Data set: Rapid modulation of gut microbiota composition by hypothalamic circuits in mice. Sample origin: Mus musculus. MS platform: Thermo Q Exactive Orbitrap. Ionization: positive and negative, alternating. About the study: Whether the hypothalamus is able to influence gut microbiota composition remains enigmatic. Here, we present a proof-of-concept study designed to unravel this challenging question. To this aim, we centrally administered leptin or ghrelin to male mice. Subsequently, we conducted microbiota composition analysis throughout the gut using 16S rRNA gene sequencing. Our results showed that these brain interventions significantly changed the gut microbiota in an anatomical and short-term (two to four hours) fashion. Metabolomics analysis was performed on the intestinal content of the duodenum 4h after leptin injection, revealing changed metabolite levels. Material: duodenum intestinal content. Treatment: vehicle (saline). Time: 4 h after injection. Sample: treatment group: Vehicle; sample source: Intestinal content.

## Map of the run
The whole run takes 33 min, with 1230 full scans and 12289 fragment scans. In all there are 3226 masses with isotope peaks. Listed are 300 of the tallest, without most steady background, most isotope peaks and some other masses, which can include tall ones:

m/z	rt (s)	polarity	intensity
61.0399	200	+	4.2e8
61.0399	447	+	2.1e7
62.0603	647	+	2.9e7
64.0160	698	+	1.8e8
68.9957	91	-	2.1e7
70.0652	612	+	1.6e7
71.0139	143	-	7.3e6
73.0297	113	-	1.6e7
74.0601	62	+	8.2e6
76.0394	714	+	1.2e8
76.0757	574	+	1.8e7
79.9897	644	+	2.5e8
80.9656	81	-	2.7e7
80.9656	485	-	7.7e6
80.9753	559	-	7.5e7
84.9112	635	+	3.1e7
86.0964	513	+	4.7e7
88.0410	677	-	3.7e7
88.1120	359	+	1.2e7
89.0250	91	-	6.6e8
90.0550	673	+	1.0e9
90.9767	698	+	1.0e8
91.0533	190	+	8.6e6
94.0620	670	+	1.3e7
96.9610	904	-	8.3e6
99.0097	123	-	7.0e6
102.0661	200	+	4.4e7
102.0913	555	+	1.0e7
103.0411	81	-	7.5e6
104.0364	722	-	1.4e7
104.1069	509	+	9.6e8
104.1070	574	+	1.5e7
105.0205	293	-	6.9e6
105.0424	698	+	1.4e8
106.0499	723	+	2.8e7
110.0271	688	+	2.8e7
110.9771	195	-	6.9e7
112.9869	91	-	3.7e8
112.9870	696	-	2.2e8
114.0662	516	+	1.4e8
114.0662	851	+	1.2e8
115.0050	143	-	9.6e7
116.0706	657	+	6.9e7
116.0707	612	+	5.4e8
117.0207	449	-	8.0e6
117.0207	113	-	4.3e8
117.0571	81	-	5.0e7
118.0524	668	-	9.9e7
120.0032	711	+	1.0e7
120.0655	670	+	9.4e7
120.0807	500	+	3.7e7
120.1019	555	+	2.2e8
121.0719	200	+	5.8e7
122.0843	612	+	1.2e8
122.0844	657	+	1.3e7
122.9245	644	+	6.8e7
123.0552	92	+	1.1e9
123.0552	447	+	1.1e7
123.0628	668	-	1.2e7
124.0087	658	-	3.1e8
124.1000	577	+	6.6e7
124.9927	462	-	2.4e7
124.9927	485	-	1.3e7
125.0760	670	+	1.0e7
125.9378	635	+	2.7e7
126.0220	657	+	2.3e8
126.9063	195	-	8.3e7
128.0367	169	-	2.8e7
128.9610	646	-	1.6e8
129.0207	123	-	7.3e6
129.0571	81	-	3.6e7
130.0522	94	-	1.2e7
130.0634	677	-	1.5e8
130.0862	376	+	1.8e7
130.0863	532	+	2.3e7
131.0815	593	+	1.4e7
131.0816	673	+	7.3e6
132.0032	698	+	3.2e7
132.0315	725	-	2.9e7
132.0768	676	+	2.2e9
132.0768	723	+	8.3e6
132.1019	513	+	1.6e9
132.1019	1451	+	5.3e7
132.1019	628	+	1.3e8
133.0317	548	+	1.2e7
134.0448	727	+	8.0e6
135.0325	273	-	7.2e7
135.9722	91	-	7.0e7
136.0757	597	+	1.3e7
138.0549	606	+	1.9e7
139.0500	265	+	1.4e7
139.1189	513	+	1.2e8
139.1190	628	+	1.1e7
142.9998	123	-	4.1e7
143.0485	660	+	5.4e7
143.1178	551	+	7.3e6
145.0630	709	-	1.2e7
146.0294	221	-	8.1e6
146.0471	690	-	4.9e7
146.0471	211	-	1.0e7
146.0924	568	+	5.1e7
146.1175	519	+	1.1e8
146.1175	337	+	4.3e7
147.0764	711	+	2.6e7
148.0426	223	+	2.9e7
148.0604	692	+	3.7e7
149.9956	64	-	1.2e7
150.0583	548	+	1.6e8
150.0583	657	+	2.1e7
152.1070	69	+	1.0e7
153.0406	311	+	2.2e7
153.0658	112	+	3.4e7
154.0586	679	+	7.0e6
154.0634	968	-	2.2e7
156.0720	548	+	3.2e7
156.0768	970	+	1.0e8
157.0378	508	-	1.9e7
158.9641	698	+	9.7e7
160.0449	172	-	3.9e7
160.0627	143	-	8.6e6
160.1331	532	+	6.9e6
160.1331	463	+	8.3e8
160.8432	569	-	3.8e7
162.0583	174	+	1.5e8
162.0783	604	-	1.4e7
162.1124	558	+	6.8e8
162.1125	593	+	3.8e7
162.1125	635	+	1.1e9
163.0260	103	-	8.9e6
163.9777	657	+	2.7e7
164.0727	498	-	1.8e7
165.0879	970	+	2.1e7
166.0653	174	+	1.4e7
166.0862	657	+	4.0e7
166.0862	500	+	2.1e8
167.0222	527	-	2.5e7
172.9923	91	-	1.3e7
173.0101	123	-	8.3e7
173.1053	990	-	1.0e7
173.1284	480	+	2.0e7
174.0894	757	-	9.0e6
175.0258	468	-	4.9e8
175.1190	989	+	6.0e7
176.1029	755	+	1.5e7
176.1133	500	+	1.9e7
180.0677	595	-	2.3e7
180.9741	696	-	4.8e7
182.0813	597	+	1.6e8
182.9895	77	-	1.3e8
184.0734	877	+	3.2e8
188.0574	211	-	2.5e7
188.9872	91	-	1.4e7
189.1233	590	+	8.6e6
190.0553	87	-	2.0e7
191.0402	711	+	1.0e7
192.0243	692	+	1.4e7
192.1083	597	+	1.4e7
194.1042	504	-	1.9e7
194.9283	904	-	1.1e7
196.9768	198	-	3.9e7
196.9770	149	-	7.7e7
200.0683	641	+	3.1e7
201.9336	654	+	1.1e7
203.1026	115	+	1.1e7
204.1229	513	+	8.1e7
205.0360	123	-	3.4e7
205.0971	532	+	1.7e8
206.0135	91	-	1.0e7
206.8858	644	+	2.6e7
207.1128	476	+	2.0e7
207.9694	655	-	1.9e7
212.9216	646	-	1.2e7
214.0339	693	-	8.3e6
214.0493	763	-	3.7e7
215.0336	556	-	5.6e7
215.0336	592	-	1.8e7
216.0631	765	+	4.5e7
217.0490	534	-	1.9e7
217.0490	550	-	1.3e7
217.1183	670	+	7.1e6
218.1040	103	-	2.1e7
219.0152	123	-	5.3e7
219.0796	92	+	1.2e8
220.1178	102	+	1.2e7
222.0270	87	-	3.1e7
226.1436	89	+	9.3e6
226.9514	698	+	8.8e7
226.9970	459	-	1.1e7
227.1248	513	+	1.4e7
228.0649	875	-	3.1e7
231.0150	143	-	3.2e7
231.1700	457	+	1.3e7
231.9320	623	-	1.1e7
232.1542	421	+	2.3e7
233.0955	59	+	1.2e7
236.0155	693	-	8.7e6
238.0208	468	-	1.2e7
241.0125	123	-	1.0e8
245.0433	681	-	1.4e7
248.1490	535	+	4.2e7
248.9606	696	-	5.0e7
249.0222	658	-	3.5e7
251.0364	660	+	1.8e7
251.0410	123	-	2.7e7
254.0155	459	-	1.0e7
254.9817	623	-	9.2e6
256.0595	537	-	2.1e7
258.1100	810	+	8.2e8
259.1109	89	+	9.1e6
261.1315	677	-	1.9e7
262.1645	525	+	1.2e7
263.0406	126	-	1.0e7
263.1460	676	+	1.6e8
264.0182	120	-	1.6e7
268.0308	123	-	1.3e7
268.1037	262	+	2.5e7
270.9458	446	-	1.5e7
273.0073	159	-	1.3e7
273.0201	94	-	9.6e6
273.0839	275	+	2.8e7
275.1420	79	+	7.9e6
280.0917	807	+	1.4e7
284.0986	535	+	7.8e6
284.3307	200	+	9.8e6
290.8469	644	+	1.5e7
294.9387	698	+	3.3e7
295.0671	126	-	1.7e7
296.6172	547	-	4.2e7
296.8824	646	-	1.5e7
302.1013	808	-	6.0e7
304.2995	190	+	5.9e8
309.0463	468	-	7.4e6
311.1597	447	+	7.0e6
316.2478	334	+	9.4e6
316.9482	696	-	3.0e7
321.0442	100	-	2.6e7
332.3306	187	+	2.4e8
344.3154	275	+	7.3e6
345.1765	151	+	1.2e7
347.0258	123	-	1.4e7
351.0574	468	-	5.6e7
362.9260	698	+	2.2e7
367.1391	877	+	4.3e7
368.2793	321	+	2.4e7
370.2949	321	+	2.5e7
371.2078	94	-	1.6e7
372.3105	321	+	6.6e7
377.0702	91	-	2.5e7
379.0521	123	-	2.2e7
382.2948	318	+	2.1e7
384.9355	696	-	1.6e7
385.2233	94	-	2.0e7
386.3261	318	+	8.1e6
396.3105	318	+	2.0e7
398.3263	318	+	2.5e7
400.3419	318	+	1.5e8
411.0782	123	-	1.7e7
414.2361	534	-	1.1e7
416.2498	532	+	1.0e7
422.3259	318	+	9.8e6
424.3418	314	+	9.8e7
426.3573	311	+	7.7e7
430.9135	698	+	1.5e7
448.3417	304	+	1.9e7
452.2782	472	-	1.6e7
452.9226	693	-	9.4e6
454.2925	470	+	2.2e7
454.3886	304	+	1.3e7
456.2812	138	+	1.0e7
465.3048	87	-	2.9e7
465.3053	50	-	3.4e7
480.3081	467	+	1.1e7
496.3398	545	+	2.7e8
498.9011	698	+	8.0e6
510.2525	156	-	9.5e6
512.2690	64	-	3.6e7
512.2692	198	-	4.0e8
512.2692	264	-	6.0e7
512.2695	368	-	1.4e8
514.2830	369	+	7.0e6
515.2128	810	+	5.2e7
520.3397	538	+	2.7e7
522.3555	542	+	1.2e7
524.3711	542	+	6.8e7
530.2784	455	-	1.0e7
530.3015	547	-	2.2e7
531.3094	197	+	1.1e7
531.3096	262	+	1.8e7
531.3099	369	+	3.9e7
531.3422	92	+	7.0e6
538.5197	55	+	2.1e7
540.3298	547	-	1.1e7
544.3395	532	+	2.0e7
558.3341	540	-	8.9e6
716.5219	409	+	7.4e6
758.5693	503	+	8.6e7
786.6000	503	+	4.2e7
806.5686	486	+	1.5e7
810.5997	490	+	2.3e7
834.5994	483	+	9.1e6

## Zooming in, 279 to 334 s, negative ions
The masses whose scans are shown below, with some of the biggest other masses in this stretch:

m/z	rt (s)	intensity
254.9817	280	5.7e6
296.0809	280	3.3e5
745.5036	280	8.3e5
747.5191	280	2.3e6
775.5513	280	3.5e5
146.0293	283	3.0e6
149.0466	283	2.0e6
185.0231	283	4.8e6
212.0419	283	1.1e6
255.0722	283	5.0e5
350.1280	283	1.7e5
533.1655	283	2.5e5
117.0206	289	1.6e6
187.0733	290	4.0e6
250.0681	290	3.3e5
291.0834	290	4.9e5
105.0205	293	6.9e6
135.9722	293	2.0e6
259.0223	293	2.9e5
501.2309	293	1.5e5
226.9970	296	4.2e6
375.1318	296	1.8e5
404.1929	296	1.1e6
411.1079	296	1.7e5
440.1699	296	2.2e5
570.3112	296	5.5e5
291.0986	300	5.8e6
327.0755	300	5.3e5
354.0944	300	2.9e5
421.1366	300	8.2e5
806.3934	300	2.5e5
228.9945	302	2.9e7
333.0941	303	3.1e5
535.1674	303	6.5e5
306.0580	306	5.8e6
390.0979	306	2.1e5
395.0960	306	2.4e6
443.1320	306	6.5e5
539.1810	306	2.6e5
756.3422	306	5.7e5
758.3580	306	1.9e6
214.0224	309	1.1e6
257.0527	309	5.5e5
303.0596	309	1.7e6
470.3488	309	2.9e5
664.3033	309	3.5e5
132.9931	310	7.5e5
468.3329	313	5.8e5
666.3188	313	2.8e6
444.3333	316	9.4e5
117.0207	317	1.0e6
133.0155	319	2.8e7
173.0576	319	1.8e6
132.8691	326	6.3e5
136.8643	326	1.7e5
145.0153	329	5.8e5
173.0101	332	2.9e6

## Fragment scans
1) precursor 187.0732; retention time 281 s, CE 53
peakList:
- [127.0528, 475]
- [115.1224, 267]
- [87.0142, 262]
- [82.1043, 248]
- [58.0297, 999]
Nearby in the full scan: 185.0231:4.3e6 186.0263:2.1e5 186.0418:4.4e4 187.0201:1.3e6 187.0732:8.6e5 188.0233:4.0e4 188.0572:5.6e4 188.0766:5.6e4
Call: Losses from the precursor: C2H4O2 to 127.0528, C5H7NO3 to 58.0297. Small ions: 58.0297 C2H4NO-. No formula scored well. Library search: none. The spectrum may be mixed.

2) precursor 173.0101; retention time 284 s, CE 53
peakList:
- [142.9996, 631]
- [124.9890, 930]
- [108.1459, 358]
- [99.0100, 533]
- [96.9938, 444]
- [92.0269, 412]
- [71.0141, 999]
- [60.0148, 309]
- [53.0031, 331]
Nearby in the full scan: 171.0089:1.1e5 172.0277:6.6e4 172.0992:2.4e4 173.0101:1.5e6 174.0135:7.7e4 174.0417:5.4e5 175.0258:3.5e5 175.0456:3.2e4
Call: C6H5O6-; most likely C6H6O6 as [M-H]-. No structure assigned.
Annotated peaks:
142.9996: C5H3O5- (loss of CH2O)
96.9938: C4HO3- (loss of C2H4O3)
71.0141: C3H3O2-
53.0031: C3HO-
Candidates for C6H6O6 [M-H]-, with the chance of each:
0.22 Dehydroascorbic acid, O=C1OC(C(O)CO)C(=O)C1=O
0.78 other

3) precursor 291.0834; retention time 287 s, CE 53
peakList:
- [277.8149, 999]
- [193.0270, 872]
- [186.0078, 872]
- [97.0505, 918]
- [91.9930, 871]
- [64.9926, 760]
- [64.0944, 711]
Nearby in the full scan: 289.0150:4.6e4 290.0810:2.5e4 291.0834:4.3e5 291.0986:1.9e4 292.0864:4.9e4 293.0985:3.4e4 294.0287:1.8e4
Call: Tentative composition C10H15N2O8-. This scan alone may not settle the call. Much of the strong signal is not assigned to this ion.

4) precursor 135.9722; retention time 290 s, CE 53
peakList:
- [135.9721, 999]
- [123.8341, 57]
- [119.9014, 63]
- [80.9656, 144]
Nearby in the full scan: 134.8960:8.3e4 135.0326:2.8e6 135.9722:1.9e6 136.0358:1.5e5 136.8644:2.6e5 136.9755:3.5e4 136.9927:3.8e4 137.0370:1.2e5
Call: Reads as inorganic or metal-containing ion. This scan alone may not settle the call.

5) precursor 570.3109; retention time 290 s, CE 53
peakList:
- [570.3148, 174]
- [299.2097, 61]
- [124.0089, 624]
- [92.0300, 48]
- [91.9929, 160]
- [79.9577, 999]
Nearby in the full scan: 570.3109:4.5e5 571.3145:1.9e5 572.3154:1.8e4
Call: Tentative composition C29H48NO8S-.

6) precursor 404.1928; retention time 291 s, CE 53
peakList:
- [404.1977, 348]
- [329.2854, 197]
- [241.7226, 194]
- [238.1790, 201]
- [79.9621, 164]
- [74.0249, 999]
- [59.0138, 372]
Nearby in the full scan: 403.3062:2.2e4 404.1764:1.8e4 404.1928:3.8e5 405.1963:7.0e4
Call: Ranked ion formulas (unconfirmed): C18H30NO9- 0.66. The first would be C18H31NO9 as [M-H]-. Under C18H30NO9-: fragments: 74.0249 C2H4NO2-, 59.0138 C2H3O2-. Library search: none.

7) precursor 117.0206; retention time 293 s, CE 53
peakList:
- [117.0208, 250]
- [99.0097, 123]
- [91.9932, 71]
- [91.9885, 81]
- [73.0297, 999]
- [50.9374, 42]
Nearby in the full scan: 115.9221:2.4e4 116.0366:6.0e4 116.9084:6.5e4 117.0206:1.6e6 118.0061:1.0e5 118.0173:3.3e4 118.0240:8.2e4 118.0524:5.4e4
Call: Losses from the precursor: H2O to 99.0097. Small ions: 73.0297 C3H5O2-. No formula scored well. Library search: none.

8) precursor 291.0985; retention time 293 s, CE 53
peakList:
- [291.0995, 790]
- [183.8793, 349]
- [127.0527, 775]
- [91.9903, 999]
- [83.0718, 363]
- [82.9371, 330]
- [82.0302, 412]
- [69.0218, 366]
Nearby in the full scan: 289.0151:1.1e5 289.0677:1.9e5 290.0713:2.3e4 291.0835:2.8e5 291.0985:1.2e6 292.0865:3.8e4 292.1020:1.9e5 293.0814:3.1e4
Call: Tentative composition C14H15N2O5-.

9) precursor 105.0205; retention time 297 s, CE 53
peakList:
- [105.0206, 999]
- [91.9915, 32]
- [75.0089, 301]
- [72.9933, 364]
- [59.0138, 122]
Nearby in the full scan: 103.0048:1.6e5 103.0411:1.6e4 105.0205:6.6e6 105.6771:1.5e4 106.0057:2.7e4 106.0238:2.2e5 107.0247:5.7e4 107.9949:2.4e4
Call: Losses from the precursor: CH2O to 75.0089, CH4O to 72.9933. Small ions: 75.0089 C2H3O3-, 72.9933 C2HO3-, 59.0138 C2H3O2-. No formula scored well. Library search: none.

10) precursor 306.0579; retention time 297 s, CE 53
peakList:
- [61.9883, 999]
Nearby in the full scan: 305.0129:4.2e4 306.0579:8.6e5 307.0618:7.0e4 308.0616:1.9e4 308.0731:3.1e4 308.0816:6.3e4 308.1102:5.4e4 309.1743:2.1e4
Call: Ranked ion formulas (unconfirmed): C9H12N3O9- 0.78. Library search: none.

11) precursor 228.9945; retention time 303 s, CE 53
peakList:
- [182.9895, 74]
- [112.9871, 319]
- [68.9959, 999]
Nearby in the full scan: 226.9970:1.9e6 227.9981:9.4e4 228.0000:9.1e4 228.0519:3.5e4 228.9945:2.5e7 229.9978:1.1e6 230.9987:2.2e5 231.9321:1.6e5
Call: Tentative composition C4H3F6O4-.
Annotated peaks:
182.9895: C3HF6O2- (loss of CH2O2)
68.9959: CF3-

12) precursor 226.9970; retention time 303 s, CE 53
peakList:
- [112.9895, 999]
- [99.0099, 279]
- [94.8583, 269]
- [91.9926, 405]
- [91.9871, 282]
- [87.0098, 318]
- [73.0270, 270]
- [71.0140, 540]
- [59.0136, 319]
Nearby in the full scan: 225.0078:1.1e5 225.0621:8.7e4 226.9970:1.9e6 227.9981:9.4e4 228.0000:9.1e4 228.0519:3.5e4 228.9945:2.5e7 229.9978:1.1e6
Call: Reads as magnesium adduct ion (MgC8H8O4Cl-).

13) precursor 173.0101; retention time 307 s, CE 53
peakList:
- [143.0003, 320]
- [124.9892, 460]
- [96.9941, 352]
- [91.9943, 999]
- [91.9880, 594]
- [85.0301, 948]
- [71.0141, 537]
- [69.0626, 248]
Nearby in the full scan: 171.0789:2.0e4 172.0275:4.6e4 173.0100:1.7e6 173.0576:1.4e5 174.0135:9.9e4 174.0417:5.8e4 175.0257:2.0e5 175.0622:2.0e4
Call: Losses from the precursor: CH2O to 143.0003. Small ions: 71.0141 C3H3O2-. No formula scored well. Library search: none.

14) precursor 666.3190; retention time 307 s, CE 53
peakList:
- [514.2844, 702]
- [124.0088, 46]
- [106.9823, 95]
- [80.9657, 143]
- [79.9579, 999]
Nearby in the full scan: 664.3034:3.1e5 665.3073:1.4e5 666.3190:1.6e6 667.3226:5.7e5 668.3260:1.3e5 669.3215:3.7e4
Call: Ranked ion formulas (unconfirmed): C37H46F2N3O4S- 0.34. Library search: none.

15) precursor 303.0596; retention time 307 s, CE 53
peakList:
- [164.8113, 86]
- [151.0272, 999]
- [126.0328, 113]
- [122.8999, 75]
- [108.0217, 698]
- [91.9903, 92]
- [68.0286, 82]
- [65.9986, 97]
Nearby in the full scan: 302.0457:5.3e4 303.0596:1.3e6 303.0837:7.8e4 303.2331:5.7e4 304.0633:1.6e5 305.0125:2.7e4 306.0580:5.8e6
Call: Possibly a dimer of the ion at 151.0272. Ranked ion formulas (unconfirmed): C7H16N2O9P- 0.39. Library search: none.

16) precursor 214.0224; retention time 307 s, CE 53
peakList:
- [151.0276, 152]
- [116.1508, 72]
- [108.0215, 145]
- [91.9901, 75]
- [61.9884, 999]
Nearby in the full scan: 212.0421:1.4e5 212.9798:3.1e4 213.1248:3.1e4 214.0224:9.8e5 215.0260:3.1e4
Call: Tentative composition C5H4N5O5-.

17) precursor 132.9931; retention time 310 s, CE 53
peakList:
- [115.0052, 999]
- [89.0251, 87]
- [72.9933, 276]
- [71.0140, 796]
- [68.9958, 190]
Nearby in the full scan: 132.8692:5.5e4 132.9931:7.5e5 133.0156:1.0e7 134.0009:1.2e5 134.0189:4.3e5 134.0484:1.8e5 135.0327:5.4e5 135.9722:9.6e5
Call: Small ions: 71.0140 C3H3O2-. No formula scored well. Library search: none. The spectrum may be mixed.

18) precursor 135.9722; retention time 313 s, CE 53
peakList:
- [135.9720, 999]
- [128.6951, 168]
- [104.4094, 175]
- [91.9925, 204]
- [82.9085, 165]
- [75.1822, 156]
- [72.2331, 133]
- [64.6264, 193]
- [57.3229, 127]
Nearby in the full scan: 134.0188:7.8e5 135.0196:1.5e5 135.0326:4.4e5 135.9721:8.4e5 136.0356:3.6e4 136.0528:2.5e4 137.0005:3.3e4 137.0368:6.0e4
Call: Reads as inorganic or metal-containing ion. This scan alone may not settle the call.

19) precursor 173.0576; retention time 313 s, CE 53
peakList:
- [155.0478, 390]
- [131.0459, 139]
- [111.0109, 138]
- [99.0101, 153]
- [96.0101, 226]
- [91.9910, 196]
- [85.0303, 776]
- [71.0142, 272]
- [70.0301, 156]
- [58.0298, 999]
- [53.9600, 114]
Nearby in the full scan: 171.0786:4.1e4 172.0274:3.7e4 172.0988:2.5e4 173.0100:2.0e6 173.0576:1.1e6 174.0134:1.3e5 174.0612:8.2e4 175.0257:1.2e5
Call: Tentative composition C6H9N2O4-. The spectrum may be mixed.
Annotated peaks:
131.0459: C4H7N2O3- (loss of C2H2O)
96.0101: C4H2NO2- (loss of C2H7NO2)
85.0303: C4H5O2- (loss of C2H4N2O2)
71.0142: C3H3O2-
70.0301: C3H4NO-
58.0298: C2H4NO-

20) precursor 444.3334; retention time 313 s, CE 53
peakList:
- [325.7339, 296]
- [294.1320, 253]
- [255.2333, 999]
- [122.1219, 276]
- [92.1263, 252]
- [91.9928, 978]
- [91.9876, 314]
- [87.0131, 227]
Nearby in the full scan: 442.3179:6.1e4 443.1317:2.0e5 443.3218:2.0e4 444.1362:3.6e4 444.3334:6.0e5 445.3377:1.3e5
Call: Tentative composition C24H46NO6-. Much of the strong signal is not assigned to this ion.

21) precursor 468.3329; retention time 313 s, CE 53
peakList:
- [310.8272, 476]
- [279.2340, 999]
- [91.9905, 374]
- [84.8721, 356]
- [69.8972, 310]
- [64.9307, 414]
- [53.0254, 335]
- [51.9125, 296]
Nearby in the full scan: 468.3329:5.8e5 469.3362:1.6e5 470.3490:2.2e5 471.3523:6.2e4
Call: Tentatively the lipid CAR 18:2 (C25H45NO4, [M+HCOO]-). Much of the strong signal is not assigned to this ion.

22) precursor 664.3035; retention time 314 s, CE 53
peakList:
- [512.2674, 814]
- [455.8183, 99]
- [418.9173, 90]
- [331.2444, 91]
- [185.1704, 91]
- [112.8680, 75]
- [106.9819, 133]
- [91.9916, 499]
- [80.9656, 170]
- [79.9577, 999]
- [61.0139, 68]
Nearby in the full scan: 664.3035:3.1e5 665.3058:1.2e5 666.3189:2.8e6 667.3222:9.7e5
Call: Ranked ion formulas (unconfirmed): C37H44F2N3O4S- 0.29; C37H47FN3O3S2- 0.16. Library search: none.

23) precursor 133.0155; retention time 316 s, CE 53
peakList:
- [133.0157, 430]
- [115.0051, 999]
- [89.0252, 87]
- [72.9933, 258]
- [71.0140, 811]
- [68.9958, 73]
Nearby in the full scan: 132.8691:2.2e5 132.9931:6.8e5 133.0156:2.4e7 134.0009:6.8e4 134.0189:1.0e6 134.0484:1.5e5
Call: Tentative composition C5HN4O-. This scan alone may not settle the call.

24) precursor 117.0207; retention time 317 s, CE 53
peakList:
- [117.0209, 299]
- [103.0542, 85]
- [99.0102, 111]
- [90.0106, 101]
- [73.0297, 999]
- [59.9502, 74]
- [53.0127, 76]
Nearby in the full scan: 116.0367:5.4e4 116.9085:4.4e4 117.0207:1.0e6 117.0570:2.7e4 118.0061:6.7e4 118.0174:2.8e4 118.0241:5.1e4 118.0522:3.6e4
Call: Losses from the precursor: H2O to 99.0102, HCN to 90.0106. Small ions: 73.0297 C3H5O2-. No formula scored well. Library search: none.

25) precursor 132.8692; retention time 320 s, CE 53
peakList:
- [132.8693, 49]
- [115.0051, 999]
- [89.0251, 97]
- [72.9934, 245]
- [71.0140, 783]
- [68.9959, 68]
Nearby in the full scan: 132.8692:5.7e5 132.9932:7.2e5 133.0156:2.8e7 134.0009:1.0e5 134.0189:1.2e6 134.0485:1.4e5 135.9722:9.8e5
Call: No formula scored well. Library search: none. The spectrum may be mixed.

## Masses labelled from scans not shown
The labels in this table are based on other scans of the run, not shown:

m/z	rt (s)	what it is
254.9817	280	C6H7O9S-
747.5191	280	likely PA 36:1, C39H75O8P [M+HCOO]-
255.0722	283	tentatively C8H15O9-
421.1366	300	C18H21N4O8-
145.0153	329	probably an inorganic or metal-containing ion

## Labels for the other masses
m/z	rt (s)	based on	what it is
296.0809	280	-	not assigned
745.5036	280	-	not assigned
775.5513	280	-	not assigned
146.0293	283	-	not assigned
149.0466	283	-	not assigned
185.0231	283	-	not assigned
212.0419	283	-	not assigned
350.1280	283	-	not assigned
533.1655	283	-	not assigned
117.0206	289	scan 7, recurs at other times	not assigned (perhaps background, or a peak's tail)
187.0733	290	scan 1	not assigned
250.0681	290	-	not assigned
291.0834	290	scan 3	tentatively C10H15N2O8- (the spectrum may be mixed)
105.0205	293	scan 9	not assigned
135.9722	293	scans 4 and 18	probably an inorganic or metal-containing ion
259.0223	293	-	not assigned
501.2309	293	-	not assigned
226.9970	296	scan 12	probably a magnesium adduct ion
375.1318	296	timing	probably [M-H]- of the molecule that gives 421.1366 (C17H20N4O6)
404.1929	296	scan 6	not assigned
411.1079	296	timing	probably [M+Cl]- of the molecule that gives 421.1366 (C17H20N4O6)
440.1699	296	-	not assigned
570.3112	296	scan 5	tentatively C29H48NO8S-
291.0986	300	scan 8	tentatively C14H15N2O5-, which with 327.0755 and 354.0944 fits [M-H]- of C14H16N2O5
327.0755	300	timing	probably [M+Cl]- of the molecule that gives 291.0986 (tentatively C14H16N2O5)
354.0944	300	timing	probably [M+NO3]- of the molecule that gives 291.0986 (tentatively C14H16N2O5)
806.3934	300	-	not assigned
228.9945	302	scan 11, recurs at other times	tentatively C4H3F6O4- (perhaps background, or a peak's tail)
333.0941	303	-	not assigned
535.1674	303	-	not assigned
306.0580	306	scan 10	not assigned
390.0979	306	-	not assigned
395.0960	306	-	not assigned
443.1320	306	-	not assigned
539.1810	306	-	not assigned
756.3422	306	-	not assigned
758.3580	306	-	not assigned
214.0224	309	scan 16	tentatively C5H4N5O5-
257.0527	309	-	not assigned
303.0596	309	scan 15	not assigned
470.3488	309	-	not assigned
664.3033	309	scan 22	not assigned
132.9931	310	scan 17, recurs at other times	not assigned (perhaps background, or a peak's tail)
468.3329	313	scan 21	tentatively CAR 18:2, C25H45NO4 [M+HCOO]- (the spectrum may be mixed)
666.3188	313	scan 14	not assigned
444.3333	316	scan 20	tentatively C24H46NO6- (the spectrum may be mixed)
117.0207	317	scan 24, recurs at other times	not assigned (perhaps background, or a peak's tail)
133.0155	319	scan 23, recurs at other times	tentatively C5HN4O- (perhaps background, or a peak's tail)
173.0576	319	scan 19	tentatively C6H9N2O4- (the spectrum may be mixed)
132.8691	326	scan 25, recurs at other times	not assigned (perhaps background, or a peak's tail)
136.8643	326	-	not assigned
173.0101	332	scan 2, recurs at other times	probably C6H6O6 [M-H]- (perhaps background, or a peak's tail)

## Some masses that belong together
- At 300 s, 3 masses probably come from one molecule, C14H16N2O5: 291.0986 [M-H]-, 327.0755 [M+Cl]- and 354.0944 [M+NO3]-.
- At 300 s, 3 masses probably come from one molecule, C17H20N4O6: 421.1366 [M+HCOO]-, 375.1318 [M-H]- and 411.1079 [M+Cl]-.